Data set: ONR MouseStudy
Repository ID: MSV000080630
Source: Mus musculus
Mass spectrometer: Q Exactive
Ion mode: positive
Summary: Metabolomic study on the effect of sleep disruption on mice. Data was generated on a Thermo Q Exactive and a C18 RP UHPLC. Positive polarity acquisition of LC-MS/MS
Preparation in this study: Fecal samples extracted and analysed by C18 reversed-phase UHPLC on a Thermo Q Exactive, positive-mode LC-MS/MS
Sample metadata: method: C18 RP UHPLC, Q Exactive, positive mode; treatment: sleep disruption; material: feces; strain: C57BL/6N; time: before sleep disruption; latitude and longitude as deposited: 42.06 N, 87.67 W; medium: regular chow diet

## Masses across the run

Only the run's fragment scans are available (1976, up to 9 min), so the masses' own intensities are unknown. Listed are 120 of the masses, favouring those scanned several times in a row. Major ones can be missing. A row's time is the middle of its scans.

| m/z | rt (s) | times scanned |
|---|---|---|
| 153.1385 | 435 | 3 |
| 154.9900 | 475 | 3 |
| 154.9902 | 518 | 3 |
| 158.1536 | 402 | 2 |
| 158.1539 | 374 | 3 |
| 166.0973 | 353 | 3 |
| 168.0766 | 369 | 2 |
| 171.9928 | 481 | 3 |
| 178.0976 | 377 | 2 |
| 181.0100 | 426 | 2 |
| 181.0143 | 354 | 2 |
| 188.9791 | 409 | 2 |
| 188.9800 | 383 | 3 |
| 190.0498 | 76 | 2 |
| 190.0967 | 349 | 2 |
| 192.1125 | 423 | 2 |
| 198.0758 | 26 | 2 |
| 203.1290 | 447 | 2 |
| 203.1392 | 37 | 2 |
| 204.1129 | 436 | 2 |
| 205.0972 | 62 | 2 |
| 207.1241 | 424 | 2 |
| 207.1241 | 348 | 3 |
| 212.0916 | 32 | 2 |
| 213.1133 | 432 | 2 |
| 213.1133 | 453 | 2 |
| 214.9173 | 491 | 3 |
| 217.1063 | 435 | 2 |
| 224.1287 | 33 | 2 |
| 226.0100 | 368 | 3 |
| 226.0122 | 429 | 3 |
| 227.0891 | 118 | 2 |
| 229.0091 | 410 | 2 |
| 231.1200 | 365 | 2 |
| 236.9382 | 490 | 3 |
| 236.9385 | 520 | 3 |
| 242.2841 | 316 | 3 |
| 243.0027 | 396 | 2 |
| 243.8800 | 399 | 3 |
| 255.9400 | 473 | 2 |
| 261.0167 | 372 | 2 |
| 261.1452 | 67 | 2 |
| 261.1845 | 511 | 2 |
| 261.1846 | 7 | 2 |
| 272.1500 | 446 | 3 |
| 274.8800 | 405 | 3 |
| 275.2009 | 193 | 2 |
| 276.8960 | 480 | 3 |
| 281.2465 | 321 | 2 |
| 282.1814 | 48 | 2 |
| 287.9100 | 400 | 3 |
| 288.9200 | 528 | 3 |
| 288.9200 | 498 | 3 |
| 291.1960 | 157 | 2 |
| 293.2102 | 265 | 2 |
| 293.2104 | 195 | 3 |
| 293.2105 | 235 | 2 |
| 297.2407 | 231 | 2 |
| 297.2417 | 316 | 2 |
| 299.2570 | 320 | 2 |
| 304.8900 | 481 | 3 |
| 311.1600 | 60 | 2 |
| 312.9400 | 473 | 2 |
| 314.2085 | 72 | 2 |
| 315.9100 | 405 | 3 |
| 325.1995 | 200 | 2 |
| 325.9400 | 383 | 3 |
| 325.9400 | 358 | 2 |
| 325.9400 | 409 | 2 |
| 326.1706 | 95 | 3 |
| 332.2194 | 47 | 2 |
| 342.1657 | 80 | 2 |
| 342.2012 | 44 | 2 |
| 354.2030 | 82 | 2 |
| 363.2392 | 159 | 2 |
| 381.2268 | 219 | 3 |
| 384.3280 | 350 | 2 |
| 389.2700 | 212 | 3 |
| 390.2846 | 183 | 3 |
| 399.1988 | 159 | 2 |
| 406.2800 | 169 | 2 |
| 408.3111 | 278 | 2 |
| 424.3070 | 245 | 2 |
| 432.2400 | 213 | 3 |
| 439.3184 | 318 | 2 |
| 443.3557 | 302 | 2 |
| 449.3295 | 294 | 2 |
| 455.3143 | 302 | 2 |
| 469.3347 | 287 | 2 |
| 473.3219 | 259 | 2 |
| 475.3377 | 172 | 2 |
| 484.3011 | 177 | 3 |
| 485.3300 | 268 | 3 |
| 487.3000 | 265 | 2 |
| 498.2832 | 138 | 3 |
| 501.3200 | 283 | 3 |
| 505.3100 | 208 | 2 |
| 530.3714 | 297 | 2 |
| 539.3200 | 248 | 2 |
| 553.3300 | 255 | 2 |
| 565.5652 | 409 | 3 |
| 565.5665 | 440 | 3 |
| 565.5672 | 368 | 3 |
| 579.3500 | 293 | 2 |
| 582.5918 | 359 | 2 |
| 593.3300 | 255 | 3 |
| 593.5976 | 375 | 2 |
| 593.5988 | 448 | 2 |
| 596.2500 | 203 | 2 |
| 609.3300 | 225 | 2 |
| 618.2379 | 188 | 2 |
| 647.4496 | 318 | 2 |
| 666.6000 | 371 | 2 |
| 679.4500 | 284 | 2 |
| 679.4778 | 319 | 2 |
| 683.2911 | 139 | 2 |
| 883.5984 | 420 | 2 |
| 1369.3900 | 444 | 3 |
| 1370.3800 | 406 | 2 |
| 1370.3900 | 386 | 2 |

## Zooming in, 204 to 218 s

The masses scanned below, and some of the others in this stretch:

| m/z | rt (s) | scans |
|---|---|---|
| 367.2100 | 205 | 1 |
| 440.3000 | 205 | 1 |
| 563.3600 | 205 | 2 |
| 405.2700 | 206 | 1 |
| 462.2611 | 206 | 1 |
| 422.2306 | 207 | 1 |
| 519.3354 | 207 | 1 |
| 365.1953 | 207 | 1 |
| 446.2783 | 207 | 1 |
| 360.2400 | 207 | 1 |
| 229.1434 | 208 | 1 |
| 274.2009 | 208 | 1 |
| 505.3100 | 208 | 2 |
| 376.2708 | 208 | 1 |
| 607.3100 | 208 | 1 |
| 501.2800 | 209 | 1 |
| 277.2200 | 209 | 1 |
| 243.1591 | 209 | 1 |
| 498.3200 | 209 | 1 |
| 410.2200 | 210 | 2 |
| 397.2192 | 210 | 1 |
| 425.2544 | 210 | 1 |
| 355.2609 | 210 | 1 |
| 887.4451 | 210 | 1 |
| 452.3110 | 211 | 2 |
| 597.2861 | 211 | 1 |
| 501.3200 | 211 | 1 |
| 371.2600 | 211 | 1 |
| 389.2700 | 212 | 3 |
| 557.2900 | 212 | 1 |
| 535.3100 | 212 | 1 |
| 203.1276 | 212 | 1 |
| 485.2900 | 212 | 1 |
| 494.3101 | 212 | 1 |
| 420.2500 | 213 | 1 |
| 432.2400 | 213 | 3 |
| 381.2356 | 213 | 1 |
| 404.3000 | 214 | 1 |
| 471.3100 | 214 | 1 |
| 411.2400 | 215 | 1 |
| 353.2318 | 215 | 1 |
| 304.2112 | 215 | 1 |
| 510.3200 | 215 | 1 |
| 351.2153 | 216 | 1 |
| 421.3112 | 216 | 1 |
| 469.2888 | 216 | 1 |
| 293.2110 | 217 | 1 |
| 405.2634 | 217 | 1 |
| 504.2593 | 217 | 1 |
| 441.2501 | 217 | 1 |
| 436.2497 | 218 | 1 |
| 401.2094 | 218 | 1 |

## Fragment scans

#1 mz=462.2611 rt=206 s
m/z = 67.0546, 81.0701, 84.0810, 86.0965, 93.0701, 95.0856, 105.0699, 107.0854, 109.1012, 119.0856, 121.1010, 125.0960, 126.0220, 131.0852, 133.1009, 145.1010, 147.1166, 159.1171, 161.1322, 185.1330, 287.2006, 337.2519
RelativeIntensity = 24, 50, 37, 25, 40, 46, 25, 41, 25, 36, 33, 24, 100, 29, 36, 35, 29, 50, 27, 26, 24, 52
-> Low-mass fragments fit 161.1322 C12H17+, 159.1171 C12H15+, 147.1166 C11H15+, 145.1010 C11H13+, 131.0852 C10H11+, 119.0856 C9H11+, 109.1012 C8H13+, 107.0854 C8H11+, 105.0699 C8H9+, 95.0856 C7H11+, 93.0701 C7H9+, 86.0965 C5H12N+, 84.0810 C5H10N+, 81.0701 C6H9+, 67.0546 C5H7+. Commonly read as 86.0965 (leucine or isoleucine immonium), 84.0810 (lysine or pipecolate immonium), though other structures fit. Formula candidates: C22H41NO7P+ 0.29.

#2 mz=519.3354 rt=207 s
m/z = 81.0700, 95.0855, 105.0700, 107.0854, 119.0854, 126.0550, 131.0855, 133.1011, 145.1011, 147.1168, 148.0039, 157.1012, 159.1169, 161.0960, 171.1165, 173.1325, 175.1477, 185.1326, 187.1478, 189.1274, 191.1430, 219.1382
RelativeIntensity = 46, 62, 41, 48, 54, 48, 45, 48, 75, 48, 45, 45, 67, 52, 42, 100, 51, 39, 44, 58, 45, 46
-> Low-mass fragments fit 173.1325 C13H17+, 171.1165 C13H15+, 159.1169 C12H15+, 157.1012 C12H13+, 147.1168 C11H15+, 145.1011 C11H13+, 131.0855 C10H11+, 119.0854 C9H11+, 107.0854 C8H11+, 105.0700 C8H9+, 95.0855 C7H11+, 81.0700 C6H9+.

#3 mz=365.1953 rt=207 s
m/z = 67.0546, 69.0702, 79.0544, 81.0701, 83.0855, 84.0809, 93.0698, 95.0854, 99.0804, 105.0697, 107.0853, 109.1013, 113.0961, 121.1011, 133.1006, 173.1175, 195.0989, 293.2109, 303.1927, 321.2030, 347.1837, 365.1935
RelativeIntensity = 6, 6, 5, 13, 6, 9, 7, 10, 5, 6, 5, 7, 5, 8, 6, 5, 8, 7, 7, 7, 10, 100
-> Neutral losses: H2O to 347.1837. Low-mass fragments fit 109.1013 C8H13+, 107.0853 C8H11+, 105.0697 C8H9+, 95.0854 C7H11+, 93.0698 C7H9+, 84.0809 C5H10N+, 83.0855 C6H11+, 81.0701 C6H9+, 79.0544 C6H7+, 69.0702 C5H9+, 67.0546 C5H7+. Commonly read as 84.0809 (lysine or pipecolate immonium), though other structures fit.

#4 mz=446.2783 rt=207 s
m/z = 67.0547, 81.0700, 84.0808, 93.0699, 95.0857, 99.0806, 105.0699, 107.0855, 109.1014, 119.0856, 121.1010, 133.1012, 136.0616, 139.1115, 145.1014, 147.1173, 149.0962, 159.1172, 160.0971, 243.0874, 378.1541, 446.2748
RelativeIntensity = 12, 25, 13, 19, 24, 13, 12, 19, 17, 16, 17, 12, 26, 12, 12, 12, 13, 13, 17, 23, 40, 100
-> Low-mass fragments fit 159.1172 C12H15+, 147.1173 C11H15+, 145.1014 C11H13+, 119.0856 C9H11+, 109.1014 C8H13+, 107.0855 C8H11+, 105.0699 C8H9+, 95.0857 C7H11+, 93.0699 C7H9+, 84.0808 C5H10N+, 81.0700 C6H9+, 67.0547 C5H7+. Commonly read as 84.0808 (lysine or pipecolate immonium), though other structures fit.

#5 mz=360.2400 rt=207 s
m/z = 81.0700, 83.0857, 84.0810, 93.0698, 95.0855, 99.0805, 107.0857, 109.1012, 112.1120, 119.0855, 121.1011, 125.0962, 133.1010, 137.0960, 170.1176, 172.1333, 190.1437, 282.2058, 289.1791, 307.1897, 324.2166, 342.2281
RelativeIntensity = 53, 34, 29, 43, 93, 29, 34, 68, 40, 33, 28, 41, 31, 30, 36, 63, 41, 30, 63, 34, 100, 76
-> Ion C18H34NO6+, likely [M+H]+ of C18H33NO6; structure open. (p = 0.79).
Peaks: 81.0700 = C6H9+; 83.0857 = C6H11+; 84.0810 = C5H10N+; 93.0698 = C7H9+; 95.0855 = C7H11+; 99.0805 = C6H11O+; 107.0857 = C8H11+; 109.1012 = C8H13+; 112.1120 = C7H14N+; 119.0855 = C9H11+; 125.0962 = C8H13O+; 137.0960 = C9H13O+; 170.1176 = C9H16NO2+; 172.1333 = C9H18NO2+; 190.1437 = C9H20NO3+; 282.2058 = C16H28NO3+; 289.1791 = C18H25O3+; 307.1897 = C18H27O4+; 324.2166 = C18H30NO4+; 342.2281 = C18H32NO5+

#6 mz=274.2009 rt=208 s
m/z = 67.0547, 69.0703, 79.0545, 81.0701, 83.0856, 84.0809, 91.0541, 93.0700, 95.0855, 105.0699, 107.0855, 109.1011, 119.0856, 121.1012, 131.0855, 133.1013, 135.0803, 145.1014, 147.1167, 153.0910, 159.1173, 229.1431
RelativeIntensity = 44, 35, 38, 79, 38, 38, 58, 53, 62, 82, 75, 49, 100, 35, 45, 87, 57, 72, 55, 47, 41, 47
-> Ion C14H28NO4+, likely [M+H]+ of C14H27NO4; structure open. (p = 0.72).
Peaks: 67.0547 = C5H7+; 69.0703 = C5H9+; 79.0545 = C6H7+; 81.0701 = C6H9+; 83.0856 = C6H11+; 84.0809 = C5H10N+; 91.0541 = C7H7+; 93.0700 = C7H9+; 95.0855 = C7H11+; 105.0699 = C8H9+; 107.0855 = C8H11+; 109.1011 = C8H13+; 119.0856 = C9H11+; 131.0855 = C10H11+; 135.0803 = C9H11O+; 145.1014 = C11H13+; 147.1167 = C11H15+; 159.1173 = C12H15+; 229.1431 = C12H21O4+

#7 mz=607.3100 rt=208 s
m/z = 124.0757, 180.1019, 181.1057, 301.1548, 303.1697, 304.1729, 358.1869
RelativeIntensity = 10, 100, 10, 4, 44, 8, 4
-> Ion C33H43N4O7+, likely [M+H]+ of C33H42N4O7; structure open. (p = 0.89). Likely class: Tetrapyrroles and derivatives.
Peaks: 124.0757 = C7H10NO+; 180.1019 = C10H14NO2+; 303.1697 = C17H23N2O3+

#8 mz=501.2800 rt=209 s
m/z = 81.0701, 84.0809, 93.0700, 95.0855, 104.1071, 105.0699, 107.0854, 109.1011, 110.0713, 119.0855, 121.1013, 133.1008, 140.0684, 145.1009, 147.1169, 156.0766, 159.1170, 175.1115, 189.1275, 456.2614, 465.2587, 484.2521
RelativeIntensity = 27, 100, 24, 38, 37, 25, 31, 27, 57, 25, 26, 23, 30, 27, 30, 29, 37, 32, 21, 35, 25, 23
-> Neutral losses: NH3 to 484.2521, 2 H2O to 465.2587, CH3NO to 456.2614. Low-mass fragments fit 159.1170 C12H15+, 147.1169 C11H15+, 145.1009 C11H13+, 119.0855 C9H11+, 109.1011 C8H13+, 107.0854 C8H11+, 105.0699 C8H9+, 104.1071 C5H14NO+, 95.0855 C7H11+, 93.0700 C7H9+, 84.0809 C5H10N+, 81.0701 C6H9+. Commonly read as 104.1071 (choline), 84.0809 (lysine or pipecolate immonium), though other structures fit.

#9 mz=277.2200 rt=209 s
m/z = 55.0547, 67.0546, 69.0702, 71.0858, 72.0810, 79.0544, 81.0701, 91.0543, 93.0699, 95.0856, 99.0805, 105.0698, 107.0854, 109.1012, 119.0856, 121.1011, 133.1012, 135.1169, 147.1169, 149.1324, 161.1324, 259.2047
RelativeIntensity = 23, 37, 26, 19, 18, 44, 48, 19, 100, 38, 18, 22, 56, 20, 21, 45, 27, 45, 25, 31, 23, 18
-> Low-mass fragments fit 72.0810 C4H10N+, 71.0858 C5H11+, 69.0702 C5H9+, 67.0546 C5H7+, 55.0547 C4H7+.

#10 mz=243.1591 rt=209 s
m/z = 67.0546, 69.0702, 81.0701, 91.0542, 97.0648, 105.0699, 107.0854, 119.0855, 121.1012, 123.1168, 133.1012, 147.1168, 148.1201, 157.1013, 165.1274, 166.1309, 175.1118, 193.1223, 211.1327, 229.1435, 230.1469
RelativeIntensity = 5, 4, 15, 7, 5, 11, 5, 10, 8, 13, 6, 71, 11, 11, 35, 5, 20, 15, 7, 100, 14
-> A weak lead: FA 12:2;O2 methyl ester, C13H22O4, [M+H]+. (p = 0.54).
Peaks: 67.0546 = C5H7+; 81.0701 = C6H9+; 91.0542 = C7H7+; 97.0648 = C6H9O+; 105.0699 = C8H9+; 107.0854 = C8H11+; 119.0855 = C9H11+; 123.1168 = C9H15+; 147.1168 = C11H15+; 157.1013 = C12H13+; 165.1274 = C11H17O+; 175.1118 = C12H15O+; 193.1223 = C12H17O2+; 211.1327 = C12H19O3+; 229.1435 = C12H21O4+

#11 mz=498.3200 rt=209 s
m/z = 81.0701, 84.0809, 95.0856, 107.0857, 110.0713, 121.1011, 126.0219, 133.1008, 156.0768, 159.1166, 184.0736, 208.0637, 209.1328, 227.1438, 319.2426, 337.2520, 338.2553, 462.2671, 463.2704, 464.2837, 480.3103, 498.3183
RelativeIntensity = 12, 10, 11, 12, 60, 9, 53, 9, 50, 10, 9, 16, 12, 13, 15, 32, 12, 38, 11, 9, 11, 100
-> Neutral losses: H2O to 480.3103. Low-mass fragments fit 159.1166 C12H15+, 107.0857 C8H11+, 95.0856 C7H11+, 84.0809 C5H10N+, 81.0701 C6H9+. Commonly read as 84.0809 (lysine or pipecolate immonium), though other structures fit.

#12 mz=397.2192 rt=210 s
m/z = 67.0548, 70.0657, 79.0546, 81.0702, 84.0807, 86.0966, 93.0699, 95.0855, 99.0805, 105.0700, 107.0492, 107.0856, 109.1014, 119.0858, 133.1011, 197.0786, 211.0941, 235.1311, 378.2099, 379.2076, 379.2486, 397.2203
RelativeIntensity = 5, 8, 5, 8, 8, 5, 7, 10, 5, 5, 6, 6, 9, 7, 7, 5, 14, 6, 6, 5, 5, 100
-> Neutral losses: H2O to 379.2076. Low-mass fragments fit 119.0858 C9H11+, 109.1014 C8H13+, 107.0856 C8H11+, 105.0700 C8H9+, 95.0855 C7H11+, 93.0699 C7H9+, 86.0966 C5H12N+, 84.0807 C5H10N+, 81.0702 C6H9+, 79.0546 C6H7+, 70.0657 C4H8N+, 67.0548 C5H7+. Commonly read as 86.0966 (leucine or isoleucine immonium), 84.0807 (lysine or pipecolate immonium), 70.0657 (proline immonium), though other structures fit.

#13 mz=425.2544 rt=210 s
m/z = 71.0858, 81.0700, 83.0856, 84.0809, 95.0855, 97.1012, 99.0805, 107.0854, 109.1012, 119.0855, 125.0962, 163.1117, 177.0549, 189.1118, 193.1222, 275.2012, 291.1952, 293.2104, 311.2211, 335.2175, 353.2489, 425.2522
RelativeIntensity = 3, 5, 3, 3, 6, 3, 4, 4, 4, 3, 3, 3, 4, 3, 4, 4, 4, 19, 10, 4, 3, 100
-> Neutral losses: C5H8O4 to 293.2104. Low-mass fragments fit 119.0855 C9H11+, 109.1012 C8H13+, 107.0854 C8H11+, 97.1012 C7H13+, 95.0855 C7H11+, 84.0809 C5H10N+, 83.0856 C6H11+, 81.0700 C6H9+, 71.0858 C5H11+. Commonly read as 84.0809 (lysine or pipecolate immonium), though other structures fit. Formula candidates: C24H33N4O3+ 0.24.

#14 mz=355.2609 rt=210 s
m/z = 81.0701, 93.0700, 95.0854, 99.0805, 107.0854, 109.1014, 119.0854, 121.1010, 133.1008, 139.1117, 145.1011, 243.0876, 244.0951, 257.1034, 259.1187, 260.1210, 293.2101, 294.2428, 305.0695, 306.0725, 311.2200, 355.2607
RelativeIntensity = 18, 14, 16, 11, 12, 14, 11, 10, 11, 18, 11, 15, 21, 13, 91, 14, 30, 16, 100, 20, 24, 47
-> Best ion formula, uncertain: C24H35O2+. This scan alone may not settle the call. Much of the strong signal is not assigned to this ion.

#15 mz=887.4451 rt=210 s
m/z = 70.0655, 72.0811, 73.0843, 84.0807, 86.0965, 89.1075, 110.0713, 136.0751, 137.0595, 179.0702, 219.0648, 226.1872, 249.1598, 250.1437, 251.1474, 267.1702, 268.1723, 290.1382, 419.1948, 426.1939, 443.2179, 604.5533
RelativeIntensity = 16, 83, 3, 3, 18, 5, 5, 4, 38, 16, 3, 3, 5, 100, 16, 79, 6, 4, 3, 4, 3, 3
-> Low-mass fragments fit 86.0965 C5H12N+, 72.0811 C4H10N+, 70.0655 C4H8N+. Commonly read as 86.0965 (leucine or isoleucine immonium), 70.0655 (proline immonium), though other structures fit.

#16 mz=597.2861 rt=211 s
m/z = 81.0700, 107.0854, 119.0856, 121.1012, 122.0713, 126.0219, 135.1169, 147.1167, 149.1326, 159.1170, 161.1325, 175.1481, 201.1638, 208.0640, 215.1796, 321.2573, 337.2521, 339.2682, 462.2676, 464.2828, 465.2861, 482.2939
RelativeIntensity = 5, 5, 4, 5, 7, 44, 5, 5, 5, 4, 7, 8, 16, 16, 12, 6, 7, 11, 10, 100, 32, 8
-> Likely Taurochenodeoxycholic acid 3-sulfate, CC(CCC(=O)NCCS(=O)(=O)O)C1CCC2C3C(O)CC4CC(OS(=O)(=O)O)CCC4(C)C3CCC12C or a close isomer (C26H45NO9S2, [M+NH4]+). (p = 0.90). Likely class: Steroids and steroid derivatives.
Candidates for C26H45NO9S2 [M+NH4]+, with the chance of each: Taurochenodeoxycholic acid 3-sulfate, CC(CCC(=O)NCCS(=O)(=O)O)C1CCC2C3C(O)CC4CC(OS(=O)(=O)O)CCC4(C)C3CCC12C: 38%; Taurochenodeoxycholic acid 7-sulfate, CC(CCC(=O)NCCS(=O)(=O)O)C1CCC2C3C(OS(=O)(=O)O)CC4CC(O)CCC4(C)C3CCC12C: 12%; taurodeoxycholic acid 3-sulfate, CC(CCC(=O)NCCS(=O)(=O)O)C1CCC2C3CCC4CC(OS(=O)(=O)O)CCC4(C)C3CC(O)C12C: 9%; not listed: 41%
Peaks: 81.0700 = C6H9+; 107.0854 = C8H11+; 119.0856 = C9H11+; 126.0219 = C2H8NO3S+; 135.1169 = C10H15+; 147.1167 = C11H15+; 149.1326 = C11H17+; 159.1170 = C12H15+; 161.1325 = C12H17+; 175.1481 = C13H19+; 201.1638 = C15H21+; 208.0640 = C7H14NO4S+; 215.1796 = C16H23+; 339.2682 = C24H35O+; 464.2828 = C22H42NO9+; 482.2939 = C23H48NO5S2+

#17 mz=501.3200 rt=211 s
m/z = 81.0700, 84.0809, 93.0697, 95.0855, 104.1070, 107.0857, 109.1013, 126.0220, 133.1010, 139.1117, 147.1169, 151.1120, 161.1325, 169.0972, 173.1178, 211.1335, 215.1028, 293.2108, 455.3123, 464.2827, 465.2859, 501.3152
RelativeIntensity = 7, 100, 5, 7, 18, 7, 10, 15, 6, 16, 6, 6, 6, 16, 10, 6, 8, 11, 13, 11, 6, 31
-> Low-mass fragments fit 161.1325 C12H17+, 147.1169 C11H15+, 109.1013 C8H13+, 107.0857 C8H11+, 104.1070 C5H14NO+, 95.0855 C7H11+, 93.0697 C7H9+, 84.0809 C5H10N+, 81.0700 C6H9+. Commonly read as 104.1070 (choline), 84.0809 (lysine or pipecolate immonium), though other structures fit. Formula candidates: C25H45N2O8+ 0.12.

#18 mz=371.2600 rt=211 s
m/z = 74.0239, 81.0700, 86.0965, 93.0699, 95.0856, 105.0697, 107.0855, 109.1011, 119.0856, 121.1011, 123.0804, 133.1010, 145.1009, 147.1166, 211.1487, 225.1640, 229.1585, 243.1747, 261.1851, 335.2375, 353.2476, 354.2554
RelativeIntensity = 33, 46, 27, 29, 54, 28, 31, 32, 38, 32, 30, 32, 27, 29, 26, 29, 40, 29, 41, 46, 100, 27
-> Neutral losses: 2 H2O to 335.2375. Low-mass fragments fit 147.1166 C11H15+, 145.1009 C11H13+, 119.0856 C9H11+, 109.1011 C8H13+, 107.0855 C8H11+, 105.0697 C8H9+, 95.0856 C7H11+, 93.0699 C7H9+, 86.0965 C5H12N+, 81.0700 C6H9+, 74.0239 C2H4NO2+. Commonly read as 86.0965 (leucine or isoleucine immonium), though other structures fit.

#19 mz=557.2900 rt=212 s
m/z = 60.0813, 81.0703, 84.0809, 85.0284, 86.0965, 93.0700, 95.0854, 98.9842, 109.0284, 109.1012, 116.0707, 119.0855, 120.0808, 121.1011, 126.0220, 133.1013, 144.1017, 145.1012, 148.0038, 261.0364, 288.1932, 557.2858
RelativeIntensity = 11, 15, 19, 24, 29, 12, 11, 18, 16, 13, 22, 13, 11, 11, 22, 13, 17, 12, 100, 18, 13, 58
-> Low-mass fragments fit 145.1012 C11H13+, 120.0808 C8H10N+, 119.0855 C9H11+, 116.0707 C5H10NO2+, 109.1012 C8H13+, 95.0854 C7H11+, 93.0700 C7H9+, 86.0965 C5H12N+, 85.0284 C4H5O2+, 84.0809 C5H10N+, 81.0703 C6H9+, 60.0813 C3H10N+. Commonly read as 86.0965 (leucine or isoleucine immonium), 85.0284 (the acylcarnitine marker), 84.0809 (lysine or pipecolate immonium), though other structures fit.

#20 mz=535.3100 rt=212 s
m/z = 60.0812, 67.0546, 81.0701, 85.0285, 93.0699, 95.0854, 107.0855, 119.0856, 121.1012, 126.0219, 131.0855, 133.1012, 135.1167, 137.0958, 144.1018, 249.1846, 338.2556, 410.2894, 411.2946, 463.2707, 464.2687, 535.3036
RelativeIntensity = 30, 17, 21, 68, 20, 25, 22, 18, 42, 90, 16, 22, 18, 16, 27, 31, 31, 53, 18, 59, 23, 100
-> Low-mass fragments fit 135.1167 C10H15+, 131.0855 C10H11+, 119.0856 C9H11+, 107.0855 C8H11+, 95.0854 C7H11+, 93.0699 C7H9+, 85.0285 C4H5O2+, 81.0701 C6H9+, 67.0546 C5H7+, 60.0812 C3H10N+. Commonly read as 85.0285 (the acylcarnitine marker), though other structures fit.

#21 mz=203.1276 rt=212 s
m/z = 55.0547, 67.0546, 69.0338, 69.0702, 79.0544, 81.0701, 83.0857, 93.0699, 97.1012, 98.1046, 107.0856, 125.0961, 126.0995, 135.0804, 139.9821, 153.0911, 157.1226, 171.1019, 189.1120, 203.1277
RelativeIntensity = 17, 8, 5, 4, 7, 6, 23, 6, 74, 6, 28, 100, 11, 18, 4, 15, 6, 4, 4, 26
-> [M+H]+ of C10H18O4; best candidate, uncertain: COC(=O)CCCCCCCC(=O)O. (p = 0.66).
Candidates for C10H18O4 [M+H]+, with the chance of each: COC(=O)CCCCCCCC(=O)O: 66%; Sebacic acid, O=C(O)CCCCCCCCC(=O)O: 9%; not listed: 25%
Peaks: 55.0547 = C4H7+; 67.0546 = C5H7+; 69.0338 = C4H5O+; 79.0544 = C6H7+; 81.0701 = C6H9+; 83.0857 = C6H11+; 93.0699 = C7H9+; 97.1012 = C7H13+; 107.0856 = C8H11+; 125.0961 = C8H13O+; 135.0804 = C9H11O+; 153.0911 = C9H13O2+; 157.1226 = C9H17O2+; 203.1277 = precursor

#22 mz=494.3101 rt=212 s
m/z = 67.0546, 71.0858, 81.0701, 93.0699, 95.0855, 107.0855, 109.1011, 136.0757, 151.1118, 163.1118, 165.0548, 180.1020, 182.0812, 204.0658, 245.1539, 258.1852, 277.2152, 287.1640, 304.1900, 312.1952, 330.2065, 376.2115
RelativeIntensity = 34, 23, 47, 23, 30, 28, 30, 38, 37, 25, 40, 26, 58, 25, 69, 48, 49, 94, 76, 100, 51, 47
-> Ion C27H44NO7+, likely [M+H]+ of C27H43NO7; structure open. This scan alone may not settle the call. (p = 0.82).
Peaks: 67.0546 = C5H7+; 71.0858 = C5H11+; 81.0701 = C6H9+; 93.0699 = C7H9+; 95.0855 = C7H11+; 107.0855 = C8H11+; 109.1011 = C8H13+; 136.0757 = C8H10NO+; 151.1118 = C10H15O+; 163.1118 = C11H15O+; 165.0548 = C9H9O3+; 180.1020 = C10H14NO2+; 182.0812 = C9H12NO3+; 204.0658 = C11H10NO3+; 245.1539 = C16H21O2+; 258.1852 = C17H24NO+; 277.2152 = C18H29O2+; 287.1640 = C18H23O3+; 304.1900 = C18H26NO3+; 312.1952 = C17H28O5+•; 330.2065 = C20H28NO3+; 376.2115 = C21H30NO5+

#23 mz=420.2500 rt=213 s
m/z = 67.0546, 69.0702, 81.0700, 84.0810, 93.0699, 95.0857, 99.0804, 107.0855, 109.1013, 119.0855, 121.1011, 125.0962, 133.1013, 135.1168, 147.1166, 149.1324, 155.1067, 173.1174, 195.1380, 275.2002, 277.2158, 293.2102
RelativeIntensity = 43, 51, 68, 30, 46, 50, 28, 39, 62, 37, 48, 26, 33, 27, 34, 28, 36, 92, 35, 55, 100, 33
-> Low-mass fragments fit 149.1324 C11H17+, 147.1166 C11H15+, 135.1168 C10H15+, 119.0855 C9H11+, 109.1013 C8H13+, 107.0855 C8H11+, 95.0857 C7H11+, 93.0699 C7H9+, 84.0810 C5H10N+, 81.0700 C6H9+, 69.0702 C5H9+, 67.0546 C5H7+. Commonly read as 84.0810 (lysine or pipecolate immonium), though other structures fit. Formula candidates: C20H39NO6P+ 0.22; C22H34N3O5+ 0.09.

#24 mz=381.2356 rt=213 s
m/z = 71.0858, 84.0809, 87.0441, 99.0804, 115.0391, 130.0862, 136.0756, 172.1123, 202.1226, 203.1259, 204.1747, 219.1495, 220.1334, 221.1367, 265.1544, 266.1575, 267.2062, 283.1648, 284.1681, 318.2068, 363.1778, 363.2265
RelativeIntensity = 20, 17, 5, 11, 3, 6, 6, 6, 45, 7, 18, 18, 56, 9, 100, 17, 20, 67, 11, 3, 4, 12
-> Neutral losses: H2O to 363.2265. Low-mass fragments fit 172.1123 C12H14N+, 87.0441 C4H7O2+, 84.0809 C5H10N+, 71.0858 C5H11+. Commonly read as 84.0809 (lysine or pipecolate immonium), though other structures fit. Formula candidates: C20H33N2O5+ 0.40.

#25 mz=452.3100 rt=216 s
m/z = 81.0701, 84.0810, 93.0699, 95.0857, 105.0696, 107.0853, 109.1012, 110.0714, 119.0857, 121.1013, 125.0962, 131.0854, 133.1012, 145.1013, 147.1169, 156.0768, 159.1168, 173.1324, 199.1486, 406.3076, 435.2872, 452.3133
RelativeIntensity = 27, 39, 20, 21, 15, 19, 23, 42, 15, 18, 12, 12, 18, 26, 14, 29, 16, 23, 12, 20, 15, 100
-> Ion C24H42N3O5+, likely [M+H]+ of C24H41N3O5; structure open. This scan alone may not settle the call. (p = 0.83).
Candidates for C24H41N3O5 [M+H]+, with the chance of each: O=C(O)CCCCCCCCCCCCCCCCC(=O)NC(Cc1cnc[nH]1)C(=O)O (in silico): 17%; not listed: 83%
Peaks: 81.0701 = C6H9+; 84.0810 = C5H10N+; 93.0699 = C7H9+; 95.0857 = C7H11+; 105.0696 = C8H9+; 107.0853 = C8H11+; 109.1012 = C8H13+; 110.0714 = C5H8N3+; 119.0857 = C9H11+; 125.0962 = C8H13O+; 131.0854 = C10H11+; 145.1013 = C11H13+; 147.1169 = C11H15+; 156.0768 = C6H10N3O2+; 159.1168 = C12H15+; 173.1324 = C13H17+; 199.1486 = C15H19+; 406.3076 = C23H40N3O3+; 435.2872 = C24H39N2O5+; 452.3133 = precursor

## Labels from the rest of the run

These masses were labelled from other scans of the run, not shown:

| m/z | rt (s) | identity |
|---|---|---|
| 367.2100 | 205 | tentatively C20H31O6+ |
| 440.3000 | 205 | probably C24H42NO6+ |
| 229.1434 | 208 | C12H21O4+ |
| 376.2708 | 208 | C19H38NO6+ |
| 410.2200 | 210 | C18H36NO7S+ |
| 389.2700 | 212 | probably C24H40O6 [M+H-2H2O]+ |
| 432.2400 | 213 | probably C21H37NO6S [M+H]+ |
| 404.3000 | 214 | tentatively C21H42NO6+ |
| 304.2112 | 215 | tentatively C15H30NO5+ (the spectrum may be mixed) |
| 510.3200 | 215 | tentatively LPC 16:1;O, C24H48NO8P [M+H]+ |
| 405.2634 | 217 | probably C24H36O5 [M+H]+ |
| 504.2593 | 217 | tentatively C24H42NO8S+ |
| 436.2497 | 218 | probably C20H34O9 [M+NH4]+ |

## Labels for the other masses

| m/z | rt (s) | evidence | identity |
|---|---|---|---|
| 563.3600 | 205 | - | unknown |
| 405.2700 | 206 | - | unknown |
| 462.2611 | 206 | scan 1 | unknown |
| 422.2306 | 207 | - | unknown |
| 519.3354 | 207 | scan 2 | unknown |
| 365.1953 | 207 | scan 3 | unknown |
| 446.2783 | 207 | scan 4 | unknown |
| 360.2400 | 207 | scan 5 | probably C18H33NO6 [M+H]+ |
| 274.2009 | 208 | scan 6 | probably C14H27NO4 [M+H]+ |
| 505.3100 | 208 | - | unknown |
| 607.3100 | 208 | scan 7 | probably C33H42N4O7 [M+H]+ |
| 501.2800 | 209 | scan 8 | unknown |
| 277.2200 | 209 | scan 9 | unknown |
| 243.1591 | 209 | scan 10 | tentatively FA 12:2;O2 methyl ester, C13H22O4 [M+H]+ |
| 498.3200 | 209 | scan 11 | unknown |
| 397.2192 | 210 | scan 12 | unknown |
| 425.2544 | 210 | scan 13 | unknown |
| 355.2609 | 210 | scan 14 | tentatively C24H35O2+ (the spectrum may be mixed) |
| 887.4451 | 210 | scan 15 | unknown |
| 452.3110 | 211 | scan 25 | probably C24H41N3O5 [M+H]+ |
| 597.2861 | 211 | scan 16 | likely Taurochenodeoxycholic acid 3-sulfate or an isomer, C26H45NO9S2 [M+NH4]+ |
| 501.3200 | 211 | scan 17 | unknown |
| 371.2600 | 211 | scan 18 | unknown |
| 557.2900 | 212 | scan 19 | unknown |
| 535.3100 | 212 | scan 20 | unknown |
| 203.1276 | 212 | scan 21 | tentatively COC(=O)CCCCCCCC(=O)O, C10H18O4 [M+H]+ |
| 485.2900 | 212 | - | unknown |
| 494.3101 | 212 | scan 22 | probably C27H43NO7 [M+H]+ |
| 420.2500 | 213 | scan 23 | unknown |
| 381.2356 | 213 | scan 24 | unknown |
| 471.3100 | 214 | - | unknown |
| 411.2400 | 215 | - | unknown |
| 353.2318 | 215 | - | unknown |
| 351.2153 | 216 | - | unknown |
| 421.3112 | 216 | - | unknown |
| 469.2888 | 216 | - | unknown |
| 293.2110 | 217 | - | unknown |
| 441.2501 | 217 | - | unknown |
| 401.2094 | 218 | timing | probably [M+H-H2O]+ of the molecule that gives 436.2497 (C20H34O9) |

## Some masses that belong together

- At 218 s, 2 masses probably come from one molecule, C20H34O9: 436.2497 [M+NH4]+ and 401.2094 [M+H-H2O]+.